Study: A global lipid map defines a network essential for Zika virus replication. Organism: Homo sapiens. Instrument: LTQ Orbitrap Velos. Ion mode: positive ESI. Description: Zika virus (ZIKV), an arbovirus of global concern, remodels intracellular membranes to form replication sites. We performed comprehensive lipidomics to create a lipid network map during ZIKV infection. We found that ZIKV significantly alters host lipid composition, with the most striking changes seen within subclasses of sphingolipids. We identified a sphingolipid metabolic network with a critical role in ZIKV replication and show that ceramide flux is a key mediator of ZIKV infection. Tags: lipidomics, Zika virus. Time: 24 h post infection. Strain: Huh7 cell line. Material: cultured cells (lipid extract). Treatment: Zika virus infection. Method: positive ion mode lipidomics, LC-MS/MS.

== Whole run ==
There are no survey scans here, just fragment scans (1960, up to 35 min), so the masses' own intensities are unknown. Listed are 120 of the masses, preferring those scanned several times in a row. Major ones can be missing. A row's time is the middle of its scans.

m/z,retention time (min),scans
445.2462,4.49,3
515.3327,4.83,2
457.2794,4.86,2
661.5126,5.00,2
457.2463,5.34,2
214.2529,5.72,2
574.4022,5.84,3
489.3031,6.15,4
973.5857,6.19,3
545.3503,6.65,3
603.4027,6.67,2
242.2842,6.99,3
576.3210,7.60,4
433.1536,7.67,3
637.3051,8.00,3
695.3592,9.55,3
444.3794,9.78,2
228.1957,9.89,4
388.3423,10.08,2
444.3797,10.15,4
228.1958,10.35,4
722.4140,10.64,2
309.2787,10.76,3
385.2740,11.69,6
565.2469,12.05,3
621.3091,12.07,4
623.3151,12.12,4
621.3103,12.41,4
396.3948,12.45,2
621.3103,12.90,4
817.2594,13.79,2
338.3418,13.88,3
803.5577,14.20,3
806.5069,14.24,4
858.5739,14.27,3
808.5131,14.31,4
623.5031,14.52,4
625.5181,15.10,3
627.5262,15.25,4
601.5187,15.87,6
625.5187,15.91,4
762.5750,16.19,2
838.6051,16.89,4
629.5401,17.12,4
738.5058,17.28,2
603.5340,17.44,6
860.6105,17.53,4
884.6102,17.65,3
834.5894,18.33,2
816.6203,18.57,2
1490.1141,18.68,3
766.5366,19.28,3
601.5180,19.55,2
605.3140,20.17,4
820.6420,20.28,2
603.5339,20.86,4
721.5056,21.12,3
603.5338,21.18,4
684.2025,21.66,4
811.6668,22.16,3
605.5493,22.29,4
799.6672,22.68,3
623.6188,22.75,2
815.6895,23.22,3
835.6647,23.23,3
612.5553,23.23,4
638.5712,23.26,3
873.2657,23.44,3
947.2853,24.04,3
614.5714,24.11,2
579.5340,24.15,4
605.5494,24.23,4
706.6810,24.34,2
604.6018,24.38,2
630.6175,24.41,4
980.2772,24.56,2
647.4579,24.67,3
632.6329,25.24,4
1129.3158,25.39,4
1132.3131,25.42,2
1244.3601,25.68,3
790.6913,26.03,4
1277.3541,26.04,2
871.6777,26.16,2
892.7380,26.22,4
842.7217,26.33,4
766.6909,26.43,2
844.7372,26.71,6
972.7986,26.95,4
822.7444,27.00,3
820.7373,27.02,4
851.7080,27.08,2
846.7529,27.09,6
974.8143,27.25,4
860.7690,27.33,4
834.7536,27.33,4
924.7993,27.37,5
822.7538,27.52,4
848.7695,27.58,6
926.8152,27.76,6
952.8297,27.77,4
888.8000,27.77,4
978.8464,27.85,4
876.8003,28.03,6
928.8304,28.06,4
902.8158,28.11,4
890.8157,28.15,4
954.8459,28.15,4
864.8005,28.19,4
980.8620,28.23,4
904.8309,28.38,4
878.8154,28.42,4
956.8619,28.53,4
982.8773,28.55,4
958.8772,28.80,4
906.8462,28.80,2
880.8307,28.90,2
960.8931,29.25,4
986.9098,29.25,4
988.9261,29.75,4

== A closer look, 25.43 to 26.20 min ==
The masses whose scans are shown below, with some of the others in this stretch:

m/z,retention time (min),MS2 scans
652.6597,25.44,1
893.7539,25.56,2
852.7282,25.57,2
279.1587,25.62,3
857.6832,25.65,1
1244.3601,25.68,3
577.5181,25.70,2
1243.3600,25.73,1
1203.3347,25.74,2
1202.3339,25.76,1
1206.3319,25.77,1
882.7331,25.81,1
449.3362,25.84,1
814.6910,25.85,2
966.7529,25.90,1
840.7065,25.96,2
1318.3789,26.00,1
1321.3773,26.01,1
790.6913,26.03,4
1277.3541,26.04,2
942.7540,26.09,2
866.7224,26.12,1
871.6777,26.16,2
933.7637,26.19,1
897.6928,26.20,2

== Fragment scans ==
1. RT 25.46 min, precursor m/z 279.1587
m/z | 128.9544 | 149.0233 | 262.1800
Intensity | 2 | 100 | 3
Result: C16H23O4+; most likely C16H22O4 as [M+H]+. No structure assigned. Confidence 0.82. Likely class: Benzene and substituted derivatives. A better scan would help confirm this.
Candidates for C16H22O4 [M+H]+, with the chance of each: Diisobutyl phthalate, CC(C)COC(=O)c1ccccc1C(=O)OCC(C)C: 0.27; Dibutyl phthalate, CCCCOC(=O)c1ccccc1C(=O)OCCCC: 0.07; Octyl hydrogen phthalate, CCCCCCCCOC(=O)c1ccccc1C(=O)O: 0.05; not listed: 0.61
Fragment ions: 149.0233 C8H5O3+

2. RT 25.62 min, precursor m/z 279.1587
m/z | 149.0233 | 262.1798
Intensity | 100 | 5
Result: C16H23O4+; most likely C16H22O4 as [M+H]+. No structure assigned. Confidence 0.78. Likely class: Benzene and substituted derivatives.
Candidates for C16H22O4 [M+H]+, with the chance of each: Dibutyl phthalate, CCCCOC(=O)c1ccccc1C(=O)OCCCC: 0.27; Diisobutyl phthalate, CC(C)COC(=O)c1ccccc1C(=O)OCC(C)C: 0.08; Octyl hydrogen phthalate, CCCCCCCCOC(=O)c1ccccc1C(=O)O: 0.07; not listed: 0.58
Fragment ions: 149.0233 C8H5O3+

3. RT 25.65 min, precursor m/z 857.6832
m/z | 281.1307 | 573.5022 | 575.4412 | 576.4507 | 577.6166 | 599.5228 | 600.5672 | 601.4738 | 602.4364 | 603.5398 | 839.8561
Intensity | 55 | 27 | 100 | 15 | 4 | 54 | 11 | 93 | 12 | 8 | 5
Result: Composition C51H94NaO8+; not identified further. A better scan would help confirm this.

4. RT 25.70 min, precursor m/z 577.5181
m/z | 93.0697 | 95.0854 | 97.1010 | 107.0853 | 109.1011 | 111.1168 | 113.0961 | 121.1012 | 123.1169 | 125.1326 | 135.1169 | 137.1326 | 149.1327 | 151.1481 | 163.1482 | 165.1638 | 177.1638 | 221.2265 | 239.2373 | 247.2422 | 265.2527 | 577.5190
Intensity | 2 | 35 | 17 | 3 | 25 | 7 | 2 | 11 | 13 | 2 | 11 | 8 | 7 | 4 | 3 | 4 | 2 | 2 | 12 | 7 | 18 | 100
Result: Composition C37H69O4+; not identified further. Confidence 1.00. Likely class: Glycerolipids.
Fragment ions: 577.5190 C37H69O4+ (precursor); 265.2527 C18H33O+; 247.2422 C18H31+; 239.2373 C16H31O+; 221.2265 C16H29+; 177.1638 C13H21+; 165.1638 C12H21+; 163.1482 C12H19+; 151.1481 C11H19+; 149.1327 C11H17+; 137.1326 C10H17+; 135.1169 C10H15+; 125.1326 C9H17+; 123.1169 C9H15+; 121.1012 C9H13+; 113.0961 C7H13O+; 111.1168 C8H15+; 109.1011 C8H13+; 107.0853 C8H11+; 97.1010 C7H13+; 95.0854 C7H11+; 93.0697 C7H9+

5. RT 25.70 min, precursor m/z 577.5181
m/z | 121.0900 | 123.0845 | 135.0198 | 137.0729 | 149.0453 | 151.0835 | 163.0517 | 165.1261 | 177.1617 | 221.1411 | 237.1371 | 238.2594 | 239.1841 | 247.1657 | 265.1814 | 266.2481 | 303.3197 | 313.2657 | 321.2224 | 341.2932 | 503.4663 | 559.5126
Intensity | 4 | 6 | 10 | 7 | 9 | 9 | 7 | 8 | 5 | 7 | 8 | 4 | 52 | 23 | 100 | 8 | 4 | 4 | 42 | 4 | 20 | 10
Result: Best ion formula, uncertain: C37H69O4+. A better scan would help confirm this.

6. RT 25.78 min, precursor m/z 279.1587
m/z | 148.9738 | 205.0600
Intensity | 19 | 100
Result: Composition C16H23O4+; not identified further. A better scan would help confirm this. Some main peaks are unassigned, so the spectrum may be mixed.

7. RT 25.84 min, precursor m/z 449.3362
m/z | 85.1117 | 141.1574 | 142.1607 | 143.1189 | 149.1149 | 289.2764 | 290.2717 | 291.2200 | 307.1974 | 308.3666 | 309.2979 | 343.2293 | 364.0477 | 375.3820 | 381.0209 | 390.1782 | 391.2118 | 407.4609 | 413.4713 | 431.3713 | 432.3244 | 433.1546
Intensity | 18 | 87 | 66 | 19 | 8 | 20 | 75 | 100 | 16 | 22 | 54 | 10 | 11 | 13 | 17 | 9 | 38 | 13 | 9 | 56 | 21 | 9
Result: Best ion formula, uncertain: C26H45N2O4+. Some main peaks are unassigned, so the spectrum may be mixed.

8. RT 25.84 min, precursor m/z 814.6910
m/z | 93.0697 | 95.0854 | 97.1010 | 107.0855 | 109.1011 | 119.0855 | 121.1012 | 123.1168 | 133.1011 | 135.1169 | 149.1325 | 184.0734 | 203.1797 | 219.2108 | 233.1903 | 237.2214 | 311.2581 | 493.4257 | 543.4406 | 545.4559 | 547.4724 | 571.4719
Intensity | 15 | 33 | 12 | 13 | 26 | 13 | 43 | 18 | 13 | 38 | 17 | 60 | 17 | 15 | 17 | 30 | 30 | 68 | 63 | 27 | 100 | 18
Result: Lipid: TG 48:5 (C51H88O6, [M+NH4]+).
Fragment ions: 571.4719 C37H63O4+; 547.4724 C35H63O4+; 545.4559 C35H61O4+; 543.4406 C35H59O4+; 493.4257 C31H57O4+; 311.2581 C19H35O3+; 237.2214 C16H29O+; 233.1903 C16H25O+; 219.2108 C16H27+; 203.1797 C15H23+; 149.1325 C11H17+; 135.1169 C10H15+; 133.1011 C10H13+; 123.1168 C9H15+; 121.1012 C9H13+; 119.0855 C9H11+; 109.1011 C8H13+; 107.0855 C8H11+; 97.1010 C7H13+; 95.0854 C7H11+; 93.0697 C7H9+

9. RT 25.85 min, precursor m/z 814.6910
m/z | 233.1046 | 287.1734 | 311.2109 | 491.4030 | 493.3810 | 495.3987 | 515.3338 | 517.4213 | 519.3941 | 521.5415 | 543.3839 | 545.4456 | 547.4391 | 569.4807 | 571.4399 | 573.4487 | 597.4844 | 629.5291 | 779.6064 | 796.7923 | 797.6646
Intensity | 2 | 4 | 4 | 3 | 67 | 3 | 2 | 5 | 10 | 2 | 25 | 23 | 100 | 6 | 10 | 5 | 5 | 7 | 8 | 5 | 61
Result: Best ion formula, uncertain: C51H92NO6+.

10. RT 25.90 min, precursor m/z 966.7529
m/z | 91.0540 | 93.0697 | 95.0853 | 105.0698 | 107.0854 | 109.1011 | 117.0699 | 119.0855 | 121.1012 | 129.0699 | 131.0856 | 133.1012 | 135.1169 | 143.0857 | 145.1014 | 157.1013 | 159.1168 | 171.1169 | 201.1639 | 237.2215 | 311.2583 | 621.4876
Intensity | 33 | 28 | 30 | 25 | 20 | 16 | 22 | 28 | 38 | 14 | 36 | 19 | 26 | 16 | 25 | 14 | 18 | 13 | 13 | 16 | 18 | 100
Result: Level 3: TG 60:13 | C63H96O6 | [M+NH4]+.
Fragment ions: 621.4876 C41H65O4+; 311.2583 C19H35O3+; 237.2215 C16H29O+; 201.1639 C15H21+; 171.1169 C13H15+; 159.1168 C12H15+; 157.1013 C12H13+; 145.1014 C11H13+; 143.0857 C11H11+; 135.1169 C10H15+; 133.1012 C10H13+; 131.0856 C10H11+; 129.0699 C10H9+; 121.1012 C9H13+; 119.0855 C9H11+; 117.0699 C9H9+; 109.1011 C8H13+; 107.0854 C8H11+; 105.0698 C8H9+; 95.0853 C7H11+; 93.0697 C7H9+; 91.0540 C7H7+

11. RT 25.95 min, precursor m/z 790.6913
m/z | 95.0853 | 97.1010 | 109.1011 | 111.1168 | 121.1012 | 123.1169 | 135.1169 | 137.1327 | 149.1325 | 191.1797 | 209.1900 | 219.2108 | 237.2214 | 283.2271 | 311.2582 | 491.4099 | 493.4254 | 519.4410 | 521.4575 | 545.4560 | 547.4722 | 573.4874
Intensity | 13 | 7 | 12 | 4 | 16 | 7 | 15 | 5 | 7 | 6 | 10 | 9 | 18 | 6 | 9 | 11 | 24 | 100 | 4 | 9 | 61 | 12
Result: Lipid: TG 46:3 (C49H88O6, [M+NH4]+).
Fragment ions: 573.4874 C37H65O4+; 547.4722 C35H63O4+; 545.4560 C35H61O4+; 519.4410 C33H59O4+; 493.4254 C31H57O4+; 491.4099 C31H55O4+; 311.2582 C19H35O3+; 283.2271 C17H31O3+; 237.2214 C16H29O+; 219.2108 C16H27+; 209.1900 C14H25O+; 191.1797 C14H23+; 149.1325 C11H17+; 137.1327 C10H17+; 135.1169 C10H15+; 123.1169 C9H15+; 121.1012 C9H13+; 111.1168 C8H15+; 109.1011 C8H13+; 97.1010 C7H13+; 95.0853 C7H11+

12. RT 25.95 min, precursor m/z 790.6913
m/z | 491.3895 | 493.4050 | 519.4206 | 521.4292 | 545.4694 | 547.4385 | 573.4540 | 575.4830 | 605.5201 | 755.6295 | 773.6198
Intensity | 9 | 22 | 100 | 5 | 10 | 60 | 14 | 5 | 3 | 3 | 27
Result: Composition C49H92NO6+; not identified further. A better scan would help confirm this. Some main peaks are unassigned, so the spectrum may be mixed.

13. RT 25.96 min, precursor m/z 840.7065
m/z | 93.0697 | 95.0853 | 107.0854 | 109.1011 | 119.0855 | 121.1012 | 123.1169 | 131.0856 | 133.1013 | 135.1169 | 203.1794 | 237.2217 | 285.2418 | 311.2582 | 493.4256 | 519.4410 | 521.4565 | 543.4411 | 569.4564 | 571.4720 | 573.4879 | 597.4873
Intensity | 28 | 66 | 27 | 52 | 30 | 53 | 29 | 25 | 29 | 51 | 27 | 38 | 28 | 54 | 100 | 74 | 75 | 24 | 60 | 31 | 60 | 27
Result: Lipid: TG 50:6 (C53H90O6, [M+NH4]+). Only the total of carbons and double bonds is known.
Fragment ions: 597.4873 C39H65O4+; 573.4879 C37H65O4+; 571.4720 C37H63O4+; 569.4564 C37H61O4+; 543.4411 C35H59O4+; 521.4565 C33H61O4+; 519.4410 C33H59O4+; 493.4256 C31H57O4+; 311.2582 C19H35O3+; 285.2418 C17H33O3+; 237.2217 C16H29O+; 203.1794 C15H23+; 135.1169 C10H15+; 133.1013 C10H13+; 131.0856 C10H11+; 123.1169 C9H15+; 121.1012 C9H13+; 119.0855 C9H11+; 109.1011 C8H13+; 107.0854 C8H11+; 95.0853 C7H11+; 93.0697 C7H9+

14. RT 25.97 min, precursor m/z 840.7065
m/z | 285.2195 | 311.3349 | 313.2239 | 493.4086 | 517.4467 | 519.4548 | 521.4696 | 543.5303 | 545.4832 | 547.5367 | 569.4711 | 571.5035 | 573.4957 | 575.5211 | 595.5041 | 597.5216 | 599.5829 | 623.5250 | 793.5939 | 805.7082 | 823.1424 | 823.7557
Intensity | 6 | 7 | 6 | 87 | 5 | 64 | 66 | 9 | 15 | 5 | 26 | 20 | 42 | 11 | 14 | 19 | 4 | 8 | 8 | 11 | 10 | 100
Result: Best ion formula, uncertain: C53H94NO6+.

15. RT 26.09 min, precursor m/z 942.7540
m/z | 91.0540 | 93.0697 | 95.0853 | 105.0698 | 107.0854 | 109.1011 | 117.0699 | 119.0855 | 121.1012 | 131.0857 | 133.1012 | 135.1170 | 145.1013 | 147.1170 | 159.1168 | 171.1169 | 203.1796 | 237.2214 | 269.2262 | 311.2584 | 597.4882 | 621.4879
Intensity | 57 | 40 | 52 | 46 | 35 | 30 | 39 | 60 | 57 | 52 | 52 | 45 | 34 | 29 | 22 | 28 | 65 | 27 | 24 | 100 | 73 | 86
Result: [M+NH4]+ of TG 58:11, C61H96O6 (rule-based lipid annotation). Only the total of carbons and double bonds is known.
Fragment ions: 621.4879 C41H65O4+; 597.4882 C39H65O4+; 311.2584 C19H35O3+; 269.2262 C20H29+; 237.2214 C16H29O+; 203.1796 C15H23+; 171.1169 C13H15+; 159.1168 C12H15+; 147.1170 C11H15+; 145.1013 C11H13+; 135.1170 C10H15+; 133.1012 C10H13+; 131.0857 C10H11+; 121.1012 C9H13+; 119.0855 C9H11+; 117.0699 C9H9+; 109.1011 C8H13+; 107.0854 C8H11+; 105.0698 C8H9+; 95.0853 C7H11+; 93.0697 C7H9+; 91.0540 C7H7+

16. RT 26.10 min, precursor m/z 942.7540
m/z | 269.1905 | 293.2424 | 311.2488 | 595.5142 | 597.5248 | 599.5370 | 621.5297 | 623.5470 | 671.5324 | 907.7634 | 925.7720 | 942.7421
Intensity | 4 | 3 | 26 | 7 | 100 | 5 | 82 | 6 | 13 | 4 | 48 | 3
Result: Best ion formula, uncertain: C61H100NO6+. Confidence 0.56.
Fragment ions: 599.5370 C40H71O3+; 597.5248 C40H69O3+

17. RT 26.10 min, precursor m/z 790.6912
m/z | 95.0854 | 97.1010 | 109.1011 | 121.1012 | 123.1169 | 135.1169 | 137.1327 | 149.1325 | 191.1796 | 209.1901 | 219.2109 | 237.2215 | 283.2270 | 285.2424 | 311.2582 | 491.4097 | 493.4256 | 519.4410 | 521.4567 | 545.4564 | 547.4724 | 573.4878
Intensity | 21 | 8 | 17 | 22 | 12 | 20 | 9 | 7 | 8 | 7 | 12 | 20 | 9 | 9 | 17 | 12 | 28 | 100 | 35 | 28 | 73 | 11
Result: Lipid: TG 46:3 (C49H88O6, [M+NH4]+).
Fragment ions: 573.4878 C37H65O4+; 547.4724 C35H63O4+; 545.4564 C35H61O4+; 521.4567 C33H61O4+; 519.4410 C33H59O4+; 493.4256 C31H57O4+; 491.4097 C31H55O4+; 311.2582 C19H35O3+; 285.2424 C17H33O3+; 283.2270 C17H31O3+; 237.2215 C16H29O+; 219.2109 C16H27+; 209.1901 C14H25O+; 191.1796 C14H23+; 149.1325 C11H17+; 137.1327 C10H17+; 135.1169 C10H15+; 123.1169 C9H15+; 121.1012 C9H13+; 109.1011 C8H13+; 97.1010 C7H13+; 95.0854 C7H11+

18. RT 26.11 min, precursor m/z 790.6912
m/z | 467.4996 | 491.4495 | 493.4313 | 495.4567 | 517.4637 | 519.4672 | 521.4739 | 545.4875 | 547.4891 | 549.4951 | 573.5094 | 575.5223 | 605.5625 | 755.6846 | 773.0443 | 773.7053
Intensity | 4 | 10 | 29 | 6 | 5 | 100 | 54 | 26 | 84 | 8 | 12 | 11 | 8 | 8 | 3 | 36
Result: Best ion formula, uncertain: C49H92NO6+.

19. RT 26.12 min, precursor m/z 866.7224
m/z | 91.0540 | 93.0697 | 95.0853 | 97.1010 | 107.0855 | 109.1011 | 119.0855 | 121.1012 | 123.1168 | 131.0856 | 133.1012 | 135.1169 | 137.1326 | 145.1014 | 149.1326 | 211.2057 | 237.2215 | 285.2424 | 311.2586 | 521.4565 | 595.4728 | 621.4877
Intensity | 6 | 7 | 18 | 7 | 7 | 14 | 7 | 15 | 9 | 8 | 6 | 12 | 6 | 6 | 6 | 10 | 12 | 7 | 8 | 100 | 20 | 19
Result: Lipid: TG 52:7 (C55H92O6, [M+NH4]+).
Fragment ions: 621.4877 C41H65O4+; 595.4728 C39H63O4+; 521.4565 C33H61O4+; 311.2586 C19H35O3+; 285.2424 C17H33O3+; 237.2215 C16H29O+; 211.2057 C14H27O+; 149.1326 C11H17+; 145.1014 C11H13+; 137.1326 C10H17+; 135.1169 C10H15+; 133.1012 C10H13+; 131.0856 C10H11+; 123.1168 C9H15+; 121.1012 C9H13+; 119.0855 C9H11+; 109.1011 C8H13+; 107.0855 C8H11+; 97.1010 C7H13+; 95.0853 C7H11+; 93.0697 C7H9+; 91.0540 C7H7+

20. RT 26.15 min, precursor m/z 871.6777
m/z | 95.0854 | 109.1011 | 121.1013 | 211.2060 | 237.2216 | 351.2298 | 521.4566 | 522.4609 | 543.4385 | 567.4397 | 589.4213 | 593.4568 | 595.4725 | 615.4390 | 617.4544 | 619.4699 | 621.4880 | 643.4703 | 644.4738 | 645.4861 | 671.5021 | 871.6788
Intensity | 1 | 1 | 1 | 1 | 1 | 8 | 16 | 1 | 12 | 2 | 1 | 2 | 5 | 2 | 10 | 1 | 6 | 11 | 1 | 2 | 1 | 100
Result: Appears at about the same time as scan 19, and together they fit one molecule, C55H92O6, as [M+NH4]+ there and [M+Na]+ here. So this ion is probably C55H92NaO6+.
Fragment ions: 871.6788 C55H92NaO6+ (precursor); 671.5021 C43H68NaO4+; 643.4703 C41H64NaO4+; 615.4390 C39H60NaO4+; 589.4213 C37H58NaO4+; 351.2298 C22H32NaO2+; 237.2216 C16H29O+; 211.2060 C14H27O+; 121.1013 C9H13+; 109.1011 C8H13+; 95.0854 C7H11+

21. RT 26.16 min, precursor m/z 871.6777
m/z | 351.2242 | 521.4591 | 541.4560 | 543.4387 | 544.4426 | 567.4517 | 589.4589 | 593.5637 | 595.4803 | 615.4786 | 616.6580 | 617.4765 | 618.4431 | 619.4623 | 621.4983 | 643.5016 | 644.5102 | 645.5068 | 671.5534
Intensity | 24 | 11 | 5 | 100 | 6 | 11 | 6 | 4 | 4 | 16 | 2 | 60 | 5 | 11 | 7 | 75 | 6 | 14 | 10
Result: Appears at about the same time as scan 19, and together they fit one molecule, C55H92O6, as [M+NH4]+ there and [M+Na]+ here. So this ion is probably C55H92NaO6+.
Fragment ions: 621.4983 C43H66NaO+; 615.4786 C42H63O3+; 567.4517 C39H60NaO+

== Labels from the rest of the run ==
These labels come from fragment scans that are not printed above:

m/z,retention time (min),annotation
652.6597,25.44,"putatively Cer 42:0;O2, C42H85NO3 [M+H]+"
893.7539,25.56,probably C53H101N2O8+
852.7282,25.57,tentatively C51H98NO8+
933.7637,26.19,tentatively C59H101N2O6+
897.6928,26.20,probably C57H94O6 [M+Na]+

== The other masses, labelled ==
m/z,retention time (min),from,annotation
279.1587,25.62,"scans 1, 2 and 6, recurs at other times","probably C16H22O4 [M+H]+ (perhaps background, or a peak's tail)"
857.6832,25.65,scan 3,probably C51H94NaO8+
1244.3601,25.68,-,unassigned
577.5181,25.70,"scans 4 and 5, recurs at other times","C37H69O4+ (perhaps background, or a peak's tail)"
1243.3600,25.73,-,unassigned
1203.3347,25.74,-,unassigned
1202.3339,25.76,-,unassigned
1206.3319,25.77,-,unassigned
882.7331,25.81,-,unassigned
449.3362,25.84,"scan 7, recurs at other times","tentatively C26H45N2O4+ (the spectrum may be mixed) (perhaps background, or a peak's tail)"
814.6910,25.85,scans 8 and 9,"TG 48:5, C51H88O6 [M+NH4]+"
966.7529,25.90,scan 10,"TG 60:13, C63H96O6 [M+NH4]+"
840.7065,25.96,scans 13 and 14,"TG 50:6, C53H90O6 [M+NH4]+"
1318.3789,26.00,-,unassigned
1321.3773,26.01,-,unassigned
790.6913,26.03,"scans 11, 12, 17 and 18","TG 46:3, C49H88O6 [M+NH4]+"
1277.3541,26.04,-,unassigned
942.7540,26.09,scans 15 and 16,"TG 58:11, C61H96O6 [M+NH4]+"
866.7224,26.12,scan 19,"TG 52:7, C55H92O6 [M+NH4]+"
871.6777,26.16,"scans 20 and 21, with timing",probably [M+Na]+ of the molecule that gives 866.7224 (TG 52:7)

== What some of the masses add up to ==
- At 26.12 min, 2 masses probably come from one molecule, TG 52:7 (C55H92O6): 866.7224 [M+NH4]+ and 871.6777 [M+Na]+.